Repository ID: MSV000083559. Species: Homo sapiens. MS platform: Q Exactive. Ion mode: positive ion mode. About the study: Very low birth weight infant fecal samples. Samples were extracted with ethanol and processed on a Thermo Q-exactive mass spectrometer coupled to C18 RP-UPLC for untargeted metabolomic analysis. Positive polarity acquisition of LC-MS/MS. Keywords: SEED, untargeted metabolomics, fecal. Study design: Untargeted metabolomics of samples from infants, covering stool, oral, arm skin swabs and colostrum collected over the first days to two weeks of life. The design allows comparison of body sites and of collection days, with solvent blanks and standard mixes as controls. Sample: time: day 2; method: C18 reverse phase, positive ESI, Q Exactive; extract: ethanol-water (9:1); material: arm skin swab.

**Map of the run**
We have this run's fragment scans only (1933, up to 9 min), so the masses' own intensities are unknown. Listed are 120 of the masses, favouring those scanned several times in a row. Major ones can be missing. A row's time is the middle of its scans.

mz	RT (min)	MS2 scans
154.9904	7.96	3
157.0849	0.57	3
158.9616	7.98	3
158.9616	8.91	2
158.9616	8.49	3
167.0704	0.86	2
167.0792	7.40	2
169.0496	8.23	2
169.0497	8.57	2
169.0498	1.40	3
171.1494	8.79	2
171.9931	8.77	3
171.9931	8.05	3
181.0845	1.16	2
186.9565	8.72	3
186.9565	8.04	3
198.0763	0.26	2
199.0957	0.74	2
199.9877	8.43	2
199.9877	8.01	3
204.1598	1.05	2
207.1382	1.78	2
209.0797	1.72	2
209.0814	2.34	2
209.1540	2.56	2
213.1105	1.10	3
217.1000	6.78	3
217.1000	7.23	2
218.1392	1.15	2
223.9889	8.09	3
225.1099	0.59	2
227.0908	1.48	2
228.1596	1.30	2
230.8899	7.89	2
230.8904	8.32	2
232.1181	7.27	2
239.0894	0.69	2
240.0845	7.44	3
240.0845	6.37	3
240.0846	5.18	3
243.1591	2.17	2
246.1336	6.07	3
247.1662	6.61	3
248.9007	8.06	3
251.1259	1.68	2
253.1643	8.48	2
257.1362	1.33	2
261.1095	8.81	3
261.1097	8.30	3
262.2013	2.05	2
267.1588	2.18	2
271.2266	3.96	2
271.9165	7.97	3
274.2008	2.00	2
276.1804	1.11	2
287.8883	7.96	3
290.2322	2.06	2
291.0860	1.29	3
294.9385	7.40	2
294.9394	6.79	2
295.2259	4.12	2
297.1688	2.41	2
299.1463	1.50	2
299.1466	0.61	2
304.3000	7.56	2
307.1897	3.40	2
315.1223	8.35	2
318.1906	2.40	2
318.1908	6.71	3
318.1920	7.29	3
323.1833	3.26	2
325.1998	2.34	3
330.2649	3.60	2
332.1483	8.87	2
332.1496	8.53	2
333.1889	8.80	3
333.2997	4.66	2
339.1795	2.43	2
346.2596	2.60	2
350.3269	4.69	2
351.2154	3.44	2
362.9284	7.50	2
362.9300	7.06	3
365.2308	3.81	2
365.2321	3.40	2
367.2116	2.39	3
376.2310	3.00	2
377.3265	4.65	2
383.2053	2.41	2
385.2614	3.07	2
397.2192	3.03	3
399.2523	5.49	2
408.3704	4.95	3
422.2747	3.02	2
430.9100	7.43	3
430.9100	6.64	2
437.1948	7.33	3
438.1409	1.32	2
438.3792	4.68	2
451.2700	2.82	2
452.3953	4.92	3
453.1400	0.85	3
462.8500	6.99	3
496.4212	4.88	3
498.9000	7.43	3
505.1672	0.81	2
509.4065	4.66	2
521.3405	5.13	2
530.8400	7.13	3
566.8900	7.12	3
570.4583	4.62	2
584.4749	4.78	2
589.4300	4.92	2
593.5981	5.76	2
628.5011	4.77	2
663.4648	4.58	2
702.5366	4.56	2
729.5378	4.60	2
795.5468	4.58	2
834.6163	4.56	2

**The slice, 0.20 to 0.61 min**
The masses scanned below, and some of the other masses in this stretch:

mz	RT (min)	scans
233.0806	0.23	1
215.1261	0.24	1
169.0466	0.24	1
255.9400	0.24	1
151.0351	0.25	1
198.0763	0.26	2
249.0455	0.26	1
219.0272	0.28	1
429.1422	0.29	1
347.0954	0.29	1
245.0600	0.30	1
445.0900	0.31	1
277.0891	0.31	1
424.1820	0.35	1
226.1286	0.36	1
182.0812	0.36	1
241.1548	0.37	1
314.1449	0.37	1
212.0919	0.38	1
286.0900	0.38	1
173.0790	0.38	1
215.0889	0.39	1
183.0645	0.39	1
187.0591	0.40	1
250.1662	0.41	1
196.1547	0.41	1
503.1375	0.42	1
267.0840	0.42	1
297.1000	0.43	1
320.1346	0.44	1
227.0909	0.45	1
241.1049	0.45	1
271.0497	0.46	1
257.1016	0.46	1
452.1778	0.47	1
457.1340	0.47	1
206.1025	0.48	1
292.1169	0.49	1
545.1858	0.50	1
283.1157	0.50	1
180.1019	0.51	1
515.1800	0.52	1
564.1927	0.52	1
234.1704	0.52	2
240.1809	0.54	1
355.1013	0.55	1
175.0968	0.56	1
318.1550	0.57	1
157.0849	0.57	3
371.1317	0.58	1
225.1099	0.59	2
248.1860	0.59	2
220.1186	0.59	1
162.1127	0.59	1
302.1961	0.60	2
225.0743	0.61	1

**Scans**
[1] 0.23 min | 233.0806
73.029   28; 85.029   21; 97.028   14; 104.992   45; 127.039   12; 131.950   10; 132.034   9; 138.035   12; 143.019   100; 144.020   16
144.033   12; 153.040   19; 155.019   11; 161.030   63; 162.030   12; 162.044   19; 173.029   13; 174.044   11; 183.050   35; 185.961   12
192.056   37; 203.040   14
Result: Fragments with one fitting formula: 127.039 C6H7O3+, 85.029 C4H5O2+, 73.029 C3H5O2+.

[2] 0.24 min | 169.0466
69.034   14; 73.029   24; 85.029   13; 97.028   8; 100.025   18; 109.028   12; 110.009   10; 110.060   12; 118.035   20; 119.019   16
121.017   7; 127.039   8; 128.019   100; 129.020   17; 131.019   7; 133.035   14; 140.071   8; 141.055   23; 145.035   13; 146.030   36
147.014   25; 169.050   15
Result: Reads as magnesium adduct ion (MgC5H9N2O3+). This scan alone may not settle the call. Confidence 0.91.

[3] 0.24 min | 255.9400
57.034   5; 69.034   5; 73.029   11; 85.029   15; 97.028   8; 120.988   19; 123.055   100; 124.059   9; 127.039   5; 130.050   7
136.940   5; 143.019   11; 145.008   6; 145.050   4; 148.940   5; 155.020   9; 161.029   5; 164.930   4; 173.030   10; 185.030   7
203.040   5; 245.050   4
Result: Reads as inorganic or metal-containing ion. This scan alone may not settle the call. Confidence 0.78.

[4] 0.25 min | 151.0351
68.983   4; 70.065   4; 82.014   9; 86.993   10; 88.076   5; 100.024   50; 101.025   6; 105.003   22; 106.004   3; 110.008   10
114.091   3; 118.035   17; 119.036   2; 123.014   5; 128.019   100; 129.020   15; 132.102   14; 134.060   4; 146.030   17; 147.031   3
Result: Reads as magnesium adduct ion (MgC5H7N2O2+). Confidence 0.79.

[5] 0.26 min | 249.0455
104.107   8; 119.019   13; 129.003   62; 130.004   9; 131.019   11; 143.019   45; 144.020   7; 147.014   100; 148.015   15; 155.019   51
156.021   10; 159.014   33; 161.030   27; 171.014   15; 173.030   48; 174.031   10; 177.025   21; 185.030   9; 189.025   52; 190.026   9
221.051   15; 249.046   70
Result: Neutral losses: CO to 221.051, C2H4O2 to 189.025.

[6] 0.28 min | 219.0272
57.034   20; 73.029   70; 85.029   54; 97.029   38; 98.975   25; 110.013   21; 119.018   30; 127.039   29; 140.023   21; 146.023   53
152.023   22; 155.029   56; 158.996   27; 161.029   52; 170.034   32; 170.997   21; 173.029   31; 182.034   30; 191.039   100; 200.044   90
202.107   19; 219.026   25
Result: Ion formula probably C6H12KO6+. This scan alone may not settle the call. Some main peaks are unassigned, so the spectrum may be mixed.

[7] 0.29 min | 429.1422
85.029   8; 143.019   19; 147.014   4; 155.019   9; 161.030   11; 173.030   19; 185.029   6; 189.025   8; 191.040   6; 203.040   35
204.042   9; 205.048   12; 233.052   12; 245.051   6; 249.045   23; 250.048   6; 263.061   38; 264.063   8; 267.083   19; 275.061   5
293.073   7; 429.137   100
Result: Fragments with one fitting formula: 85.029 C4H5O2+.

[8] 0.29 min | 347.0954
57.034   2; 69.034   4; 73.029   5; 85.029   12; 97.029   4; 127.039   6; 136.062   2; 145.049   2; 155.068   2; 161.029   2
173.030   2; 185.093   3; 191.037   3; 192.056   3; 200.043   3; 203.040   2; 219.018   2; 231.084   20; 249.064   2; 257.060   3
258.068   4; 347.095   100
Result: Likely formula C12H20O10 ([M+Na]+, ion C12H20NaO10+). Confidence 0.77.
Peak assignments:
  57.034: C3H5O+
  69.034: C4H5O+
  73.029: C3H5O2+
  85.029: C4H5O2+
  97.029: C5H5O2+
  127.039: C6H7O3+
  145.049: C6H9O4+
  155.068: C6H12NaO3+ (C6H8O7 lost)
  231.084: C8H16NaO6+ (C4H4O4 lost)
  347.095: C12H20NaO10+ (precursor)

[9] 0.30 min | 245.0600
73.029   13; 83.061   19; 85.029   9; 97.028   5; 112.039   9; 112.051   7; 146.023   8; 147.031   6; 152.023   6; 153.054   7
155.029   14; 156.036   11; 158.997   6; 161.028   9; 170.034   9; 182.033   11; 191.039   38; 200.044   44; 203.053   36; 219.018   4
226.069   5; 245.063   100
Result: Fragments with one fitting formula: 112.039 C5H6NO2+, 85.029 C4H5O2+, 83.061 C4H7N2+, 73.029 C3H5O2+.

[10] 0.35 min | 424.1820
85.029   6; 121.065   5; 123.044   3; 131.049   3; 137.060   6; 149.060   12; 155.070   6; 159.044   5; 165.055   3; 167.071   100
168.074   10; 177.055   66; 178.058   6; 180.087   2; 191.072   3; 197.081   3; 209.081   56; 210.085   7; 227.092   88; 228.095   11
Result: Likely formula C17H26O11 ([M+NH4]+, ion C17H30NO11+). Confidence 0.99.
Chance of each structure for C17H26O11 [M+NH4]+:
  COc1cc(C(O)C(O)CO)cc(OC)c1OC1OC(CO)C(O)C(O)C1O, p=15%
  COc1cc(C(O)C(CO)OC2OC(CO)C(O)C(O)C2O)cc(OC)c1O, p=13%
  COc1cc(C(OC2OC(CO)C(O)C(O)C2O)C(O)CO)cc(OC)c1O, p=12%
  COc1cc(C(O)C(O)COC2OC(CO)C(O)C(O)C2O)cc(OC)c1O, p=3%
  other, p=57%
Peak assignments:
  85.029: C4H5O2+
  121.065: C8H9O+
  137.060: C8H9O2+
  149.060: C9H9O2+
  155.070: C8H11O3+
  159.044: C10H7O2+
  167.071: C9H11O3+
  177.055: C10H9O3+
  209.081: C11H13O4+
  227.092: C11H15O5+ (C6H15NO6 lost)

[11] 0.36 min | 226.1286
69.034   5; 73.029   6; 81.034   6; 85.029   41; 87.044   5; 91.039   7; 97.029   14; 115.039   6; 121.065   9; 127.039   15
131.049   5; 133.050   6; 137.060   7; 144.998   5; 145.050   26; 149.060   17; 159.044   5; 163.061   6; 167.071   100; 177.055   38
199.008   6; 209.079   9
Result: The ion is C8H20NO6+. This scan alone may not settle the call. Some main peaks are unassigned, so the spectrum may be mixed.

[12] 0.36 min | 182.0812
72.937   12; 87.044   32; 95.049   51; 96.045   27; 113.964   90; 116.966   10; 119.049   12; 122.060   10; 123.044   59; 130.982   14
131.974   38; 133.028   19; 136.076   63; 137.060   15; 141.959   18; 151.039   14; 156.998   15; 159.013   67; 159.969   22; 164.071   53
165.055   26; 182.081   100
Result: Ion formula probably C9H12NO3+. Confidence 0.56.
Peak assignments:
  87.044: C4H7O2+ (C5H5NO lost)
  95.049: C6H7O+ (C3H5NO2 lost)
  96.045: C5H6NO+ (C4H6O2 lost)
  119.049: C8H7O+ (CH5NO2 lost)
  122.060: C7H8NO+ (C2H4O2 lost)
  123.044: C7H7O2+ (C2H5NO lost)
  133.028: C8H5O2+
  136.076: C8H10NO+ (CH2O2 lost)
  137.060: C8H9O2+ (CH3NO lost)
  151.039: C8H7O3+ (CH5N lost)
  164.071: C9H10NO2+ (H2O lost)
  165.055: C9H9O3+ (NH3 lost)
  182.081: C9H12NO3+ (precursor)

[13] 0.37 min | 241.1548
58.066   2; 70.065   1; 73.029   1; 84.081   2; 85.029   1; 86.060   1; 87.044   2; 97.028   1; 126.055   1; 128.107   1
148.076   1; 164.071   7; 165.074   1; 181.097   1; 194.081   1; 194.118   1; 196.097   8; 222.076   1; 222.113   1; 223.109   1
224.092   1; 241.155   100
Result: Ion formula probably C12H21N2O3+. Confidence 0.63.
Peak assignments:
  58.066: C3H8N+ (C9H13NO3 lost)
  70.065: C4H8N+ (C8H13NO3 lost)
  73.029: C3H5O2+ (C9H16N2O lost)
  84.081: C5H10N+ (C7H11NO3 lost)
  85.029: C4H5O2+ (C8H16N2O lost)
  86.060: C4H8NO+ (C8H13NO2 lost)
  87.044: C4H7O2+ (C8H14N2O lost)
  97.028: C5H5O2+ (C7H16N2O lost)
  126.055: C6H8NO2+ (C6H13NO lost)
  128.107: C7H14NO+ (C5H7NO2 lost)
  148.076: C9H10NO+
  164.071: C9H10NO2+
  181.097: C9H13N2O2+ (C3H8O lost)
  194.118: C11H16NO2+ (CH5NO lost)
  196.097: C10H14NO3+ (C2H7N lost)
  241.155: C12H21N2O3+ (precursor)

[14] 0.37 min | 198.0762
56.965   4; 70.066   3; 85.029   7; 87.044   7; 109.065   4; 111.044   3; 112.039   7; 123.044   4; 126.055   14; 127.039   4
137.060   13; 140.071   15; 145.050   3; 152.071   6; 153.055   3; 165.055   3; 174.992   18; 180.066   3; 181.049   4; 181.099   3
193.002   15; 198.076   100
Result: Reads as calcium adduct ion (CaC3H16N3O4+). Confidence 0.56.

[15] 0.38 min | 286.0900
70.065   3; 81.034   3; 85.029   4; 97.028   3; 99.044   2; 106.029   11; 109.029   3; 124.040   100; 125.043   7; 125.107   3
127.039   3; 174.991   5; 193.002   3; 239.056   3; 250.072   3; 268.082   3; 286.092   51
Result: Likely formula C12H15NO7 ([M+H]+, ion C12H16NO7+). Confidence 0.75.
Peak assignments:
  106.029: C6H4NO+ (C6H12O6 lost)
  124.040: C6H6NO2+ (C6H10O5 lost)
  286.092: C12H16NO7+ (precursor)

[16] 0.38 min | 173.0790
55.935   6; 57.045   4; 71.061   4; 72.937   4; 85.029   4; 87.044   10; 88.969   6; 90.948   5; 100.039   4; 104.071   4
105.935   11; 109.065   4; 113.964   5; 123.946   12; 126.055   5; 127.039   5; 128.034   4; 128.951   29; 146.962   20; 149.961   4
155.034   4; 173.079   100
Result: Ion formula probably C6H14NaO4+. This scan alone may not settle the call.

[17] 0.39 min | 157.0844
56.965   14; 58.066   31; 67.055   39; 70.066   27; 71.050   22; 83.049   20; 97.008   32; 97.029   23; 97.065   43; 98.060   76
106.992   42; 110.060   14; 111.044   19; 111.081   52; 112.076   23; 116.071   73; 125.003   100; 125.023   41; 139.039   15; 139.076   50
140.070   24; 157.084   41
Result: Fragments with one fitting formula: 116.071 C5H10NO2+, 112.076 C6H10NO+, 111.081 C7H11O+, 111.044 C6H7O2+, 110.060 C6H8NO+, 98.060 C5H8NO+, 97.065 C6H9O+, 97.029 C5H5O2+, 83.049 C5H7O+, 71.050 C4H7O+, 67.055 C5H7+.

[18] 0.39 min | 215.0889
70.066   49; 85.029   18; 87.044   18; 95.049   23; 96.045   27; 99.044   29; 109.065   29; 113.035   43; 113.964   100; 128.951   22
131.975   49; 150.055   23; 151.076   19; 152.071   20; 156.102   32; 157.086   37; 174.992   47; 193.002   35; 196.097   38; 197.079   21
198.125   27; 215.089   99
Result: Neutral losses: H2O to 197.079. Fragments with one fitting formula: 96.045 C5H6NO+, 87.044 C4H7O2+, 70.066 C4H8N+. Possible markers: 70.066 (proline immonium).

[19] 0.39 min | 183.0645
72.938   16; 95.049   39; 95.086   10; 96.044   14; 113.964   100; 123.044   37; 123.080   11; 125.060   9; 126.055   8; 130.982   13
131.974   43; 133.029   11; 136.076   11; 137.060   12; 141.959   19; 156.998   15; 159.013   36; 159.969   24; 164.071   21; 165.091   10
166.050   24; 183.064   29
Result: The ion is C9H11O4+. This scan alone may not settle the call. Some main peaks are unassigned, so the spectrum may be mixed.

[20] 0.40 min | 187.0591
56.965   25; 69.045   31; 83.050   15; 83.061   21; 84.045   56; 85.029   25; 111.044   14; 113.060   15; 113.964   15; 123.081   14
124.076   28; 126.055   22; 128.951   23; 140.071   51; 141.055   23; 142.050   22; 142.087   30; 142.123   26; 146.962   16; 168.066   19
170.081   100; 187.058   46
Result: Ion formula probably C8H11O5+. Another ion of the same compound would help confirm this. Some main peaks are unassigned, so the spectrum may be mixed.

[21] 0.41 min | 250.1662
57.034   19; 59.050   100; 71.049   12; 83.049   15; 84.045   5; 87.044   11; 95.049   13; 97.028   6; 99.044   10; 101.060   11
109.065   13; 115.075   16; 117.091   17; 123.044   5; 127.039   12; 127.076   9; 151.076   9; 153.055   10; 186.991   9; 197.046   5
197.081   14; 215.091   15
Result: Ion formula probably C11H24NO5+. Confidence 0.63.
Peak assignments:
  57.034: C3H5O+ (C8H19NO4 lost)
  59.050: C3H7O+ (C8H17NO4 lost)
  71.049: C4H7O+ (C7H17NO4 lost)
  83.049: C5H7O+
  87.044: C4H7O2+ (C7H17NO3 lost)
  95.049: C6H7O+
  97.028: C5H5O2+
  99.044: C5H7O2+
  101.060: C5H9O2+ (C6H15NO3 lost)
  109.065: C7H9O+
  115.075: C6H11O2+ (C5H13NO3 lost)
  117.091: C6H13O2+ (C5H11NO3 lost)
  123.044: C7H7O2+
  127.039: C6H7O3+
  127.076: C7H11O2+
  151.076: C9H11O2+

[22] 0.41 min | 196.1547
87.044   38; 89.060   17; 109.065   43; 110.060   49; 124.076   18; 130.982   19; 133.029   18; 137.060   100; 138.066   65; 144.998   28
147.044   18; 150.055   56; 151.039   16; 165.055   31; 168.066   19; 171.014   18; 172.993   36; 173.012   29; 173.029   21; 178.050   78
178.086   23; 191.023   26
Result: The ion is C8H22NO4+. This scan alone may not settle the call. Some main peaks are unassigned, so the spectrum may be mixed.

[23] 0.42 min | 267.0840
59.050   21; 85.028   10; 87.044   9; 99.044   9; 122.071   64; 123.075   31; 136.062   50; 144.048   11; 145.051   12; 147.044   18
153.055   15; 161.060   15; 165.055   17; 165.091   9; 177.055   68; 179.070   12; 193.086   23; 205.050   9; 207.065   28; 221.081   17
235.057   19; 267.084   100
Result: Ion formula probably C11H16NaO6+. This scan alone may not settle the call. Confidence 0.74.
Peak assignments:
  59.050: C3H7O+
  85.028: C4H5O2+ (C7H11NaO4 lost)
  87.044: C4H7O2+ (C7H9NaO4 lost)
  99.044: C5H7O2+ (C6H9NaO4 lost)
  147.044: C9H7O2+
  153.055: C8H9O3+ (C3H7NaO3 lost)
  161.060: C10H9O2+
  165.055: C9H9O3+
  165.091: C10H13O2+ (CH3NaO4 lost)
  177.055: C10H9O3+
  179.070: C10H11O3+
  193.086: C11H13O3+
  207.065: C11H11O4+
  235.057: C10H12NaO5+ (CH4O lost)
  267.084: C11H16NaO6+ (precursor)

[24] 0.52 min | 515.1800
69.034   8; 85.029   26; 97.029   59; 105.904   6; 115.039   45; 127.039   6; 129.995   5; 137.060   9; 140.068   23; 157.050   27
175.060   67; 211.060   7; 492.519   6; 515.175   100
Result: Fragments with one fitting formula: 115.039 C5H7O3+, 97.029 C5H5O2+, 85.029 C4H5O2+, 69.034 C4H5O+.

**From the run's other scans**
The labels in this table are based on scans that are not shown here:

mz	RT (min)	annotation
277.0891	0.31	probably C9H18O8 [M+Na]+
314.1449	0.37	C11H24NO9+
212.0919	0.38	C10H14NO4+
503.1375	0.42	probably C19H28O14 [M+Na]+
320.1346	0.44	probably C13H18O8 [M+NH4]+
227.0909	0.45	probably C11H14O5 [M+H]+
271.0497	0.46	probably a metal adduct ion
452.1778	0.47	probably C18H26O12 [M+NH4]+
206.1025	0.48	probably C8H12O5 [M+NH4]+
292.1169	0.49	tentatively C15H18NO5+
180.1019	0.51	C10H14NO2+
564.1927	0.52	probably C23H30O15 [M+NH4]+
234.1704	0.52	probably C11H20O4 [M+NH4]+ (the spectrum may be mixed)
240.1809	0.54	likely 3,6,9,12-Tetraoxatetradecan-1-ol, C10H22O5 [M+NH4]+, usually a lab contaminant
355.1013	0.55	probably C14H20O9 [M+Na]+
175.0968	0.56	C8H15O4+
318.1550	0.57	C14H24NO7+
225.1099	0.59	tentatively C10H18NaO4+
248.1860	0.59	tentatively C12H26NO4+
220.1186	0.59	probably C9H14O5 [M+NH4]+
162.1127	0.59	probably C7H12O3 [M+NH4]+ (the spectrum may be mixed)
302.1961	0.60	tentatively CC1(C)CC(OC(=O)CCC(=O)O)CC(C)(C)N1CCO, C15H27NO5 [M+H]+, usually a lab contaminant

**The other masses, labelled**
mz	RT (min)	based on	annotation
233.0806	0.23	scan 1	not assigned
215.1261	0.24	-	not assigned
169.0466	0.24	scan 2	probably a magnesium adduct ion
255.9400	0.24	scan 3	probably an inorganic or metal-containing ion
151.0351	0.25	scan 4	probably a magnesium adduct ion
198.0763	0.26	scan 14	probably a calcium adduct ion
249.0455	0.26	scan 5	not assigned
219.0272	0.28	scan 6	tentatively C6H12KO6+ (the spectrum may be mixed)
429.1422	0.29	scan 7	not assigned
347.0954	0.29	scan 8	probably C12H20O10 [M+Na]+
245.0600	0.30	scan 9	not assigned
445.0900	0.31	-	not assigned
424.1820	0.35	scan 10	probably C17H26O11 [M+NH4]+
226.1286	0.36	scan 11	probably C8H20NO6+ (the spectrum may be mixed)
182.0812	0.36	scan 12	tentatively C9H12NO3+
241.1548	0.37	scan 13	tentatively C12H21N2O3+
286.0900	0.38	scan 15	probably C12H15NO7 [M+H]+
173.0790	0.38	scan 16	tentatively C6H14NaO4+
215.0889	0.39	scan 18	not assigned
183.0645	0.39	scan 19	probably C9H11O4+ (the spectrum may be mixed)
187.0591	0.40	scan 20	tentatively C8H11O5+ (the spectrum may be mixed)
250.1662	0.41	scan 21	tentatively C11H24NO5+
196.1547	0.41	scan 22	probably C8H22NO4+ (the spectrum may be mixed)
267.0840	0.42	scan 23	tentatively C11H16NaO6+
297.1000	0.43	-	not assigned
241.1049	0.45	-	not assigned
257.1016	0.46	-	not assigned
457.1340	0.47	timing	probably [M+Na]+ of the molecule that gives 452.1778 (C18H26O12)
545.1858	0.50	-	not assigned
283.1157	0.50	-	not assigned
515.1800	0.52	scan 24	not assigned
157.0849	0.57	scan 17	not assigned
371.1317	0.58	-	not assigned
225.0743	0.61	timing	probably [M+Na]+ of the molecule that gives 220.1186 (C9H14O5)

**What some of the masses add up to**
- At 0.47 min, 2 masses probably come from one molecule, C18H26O12: 452.1778 [M+NH4]+ and 457.1340 [M+Na]+.
- At 0.59 min, 2 masses probably come from one molecule, C9H14O5: 220.1186 [M+NH4]+ and 225.0743 [M+Na]+.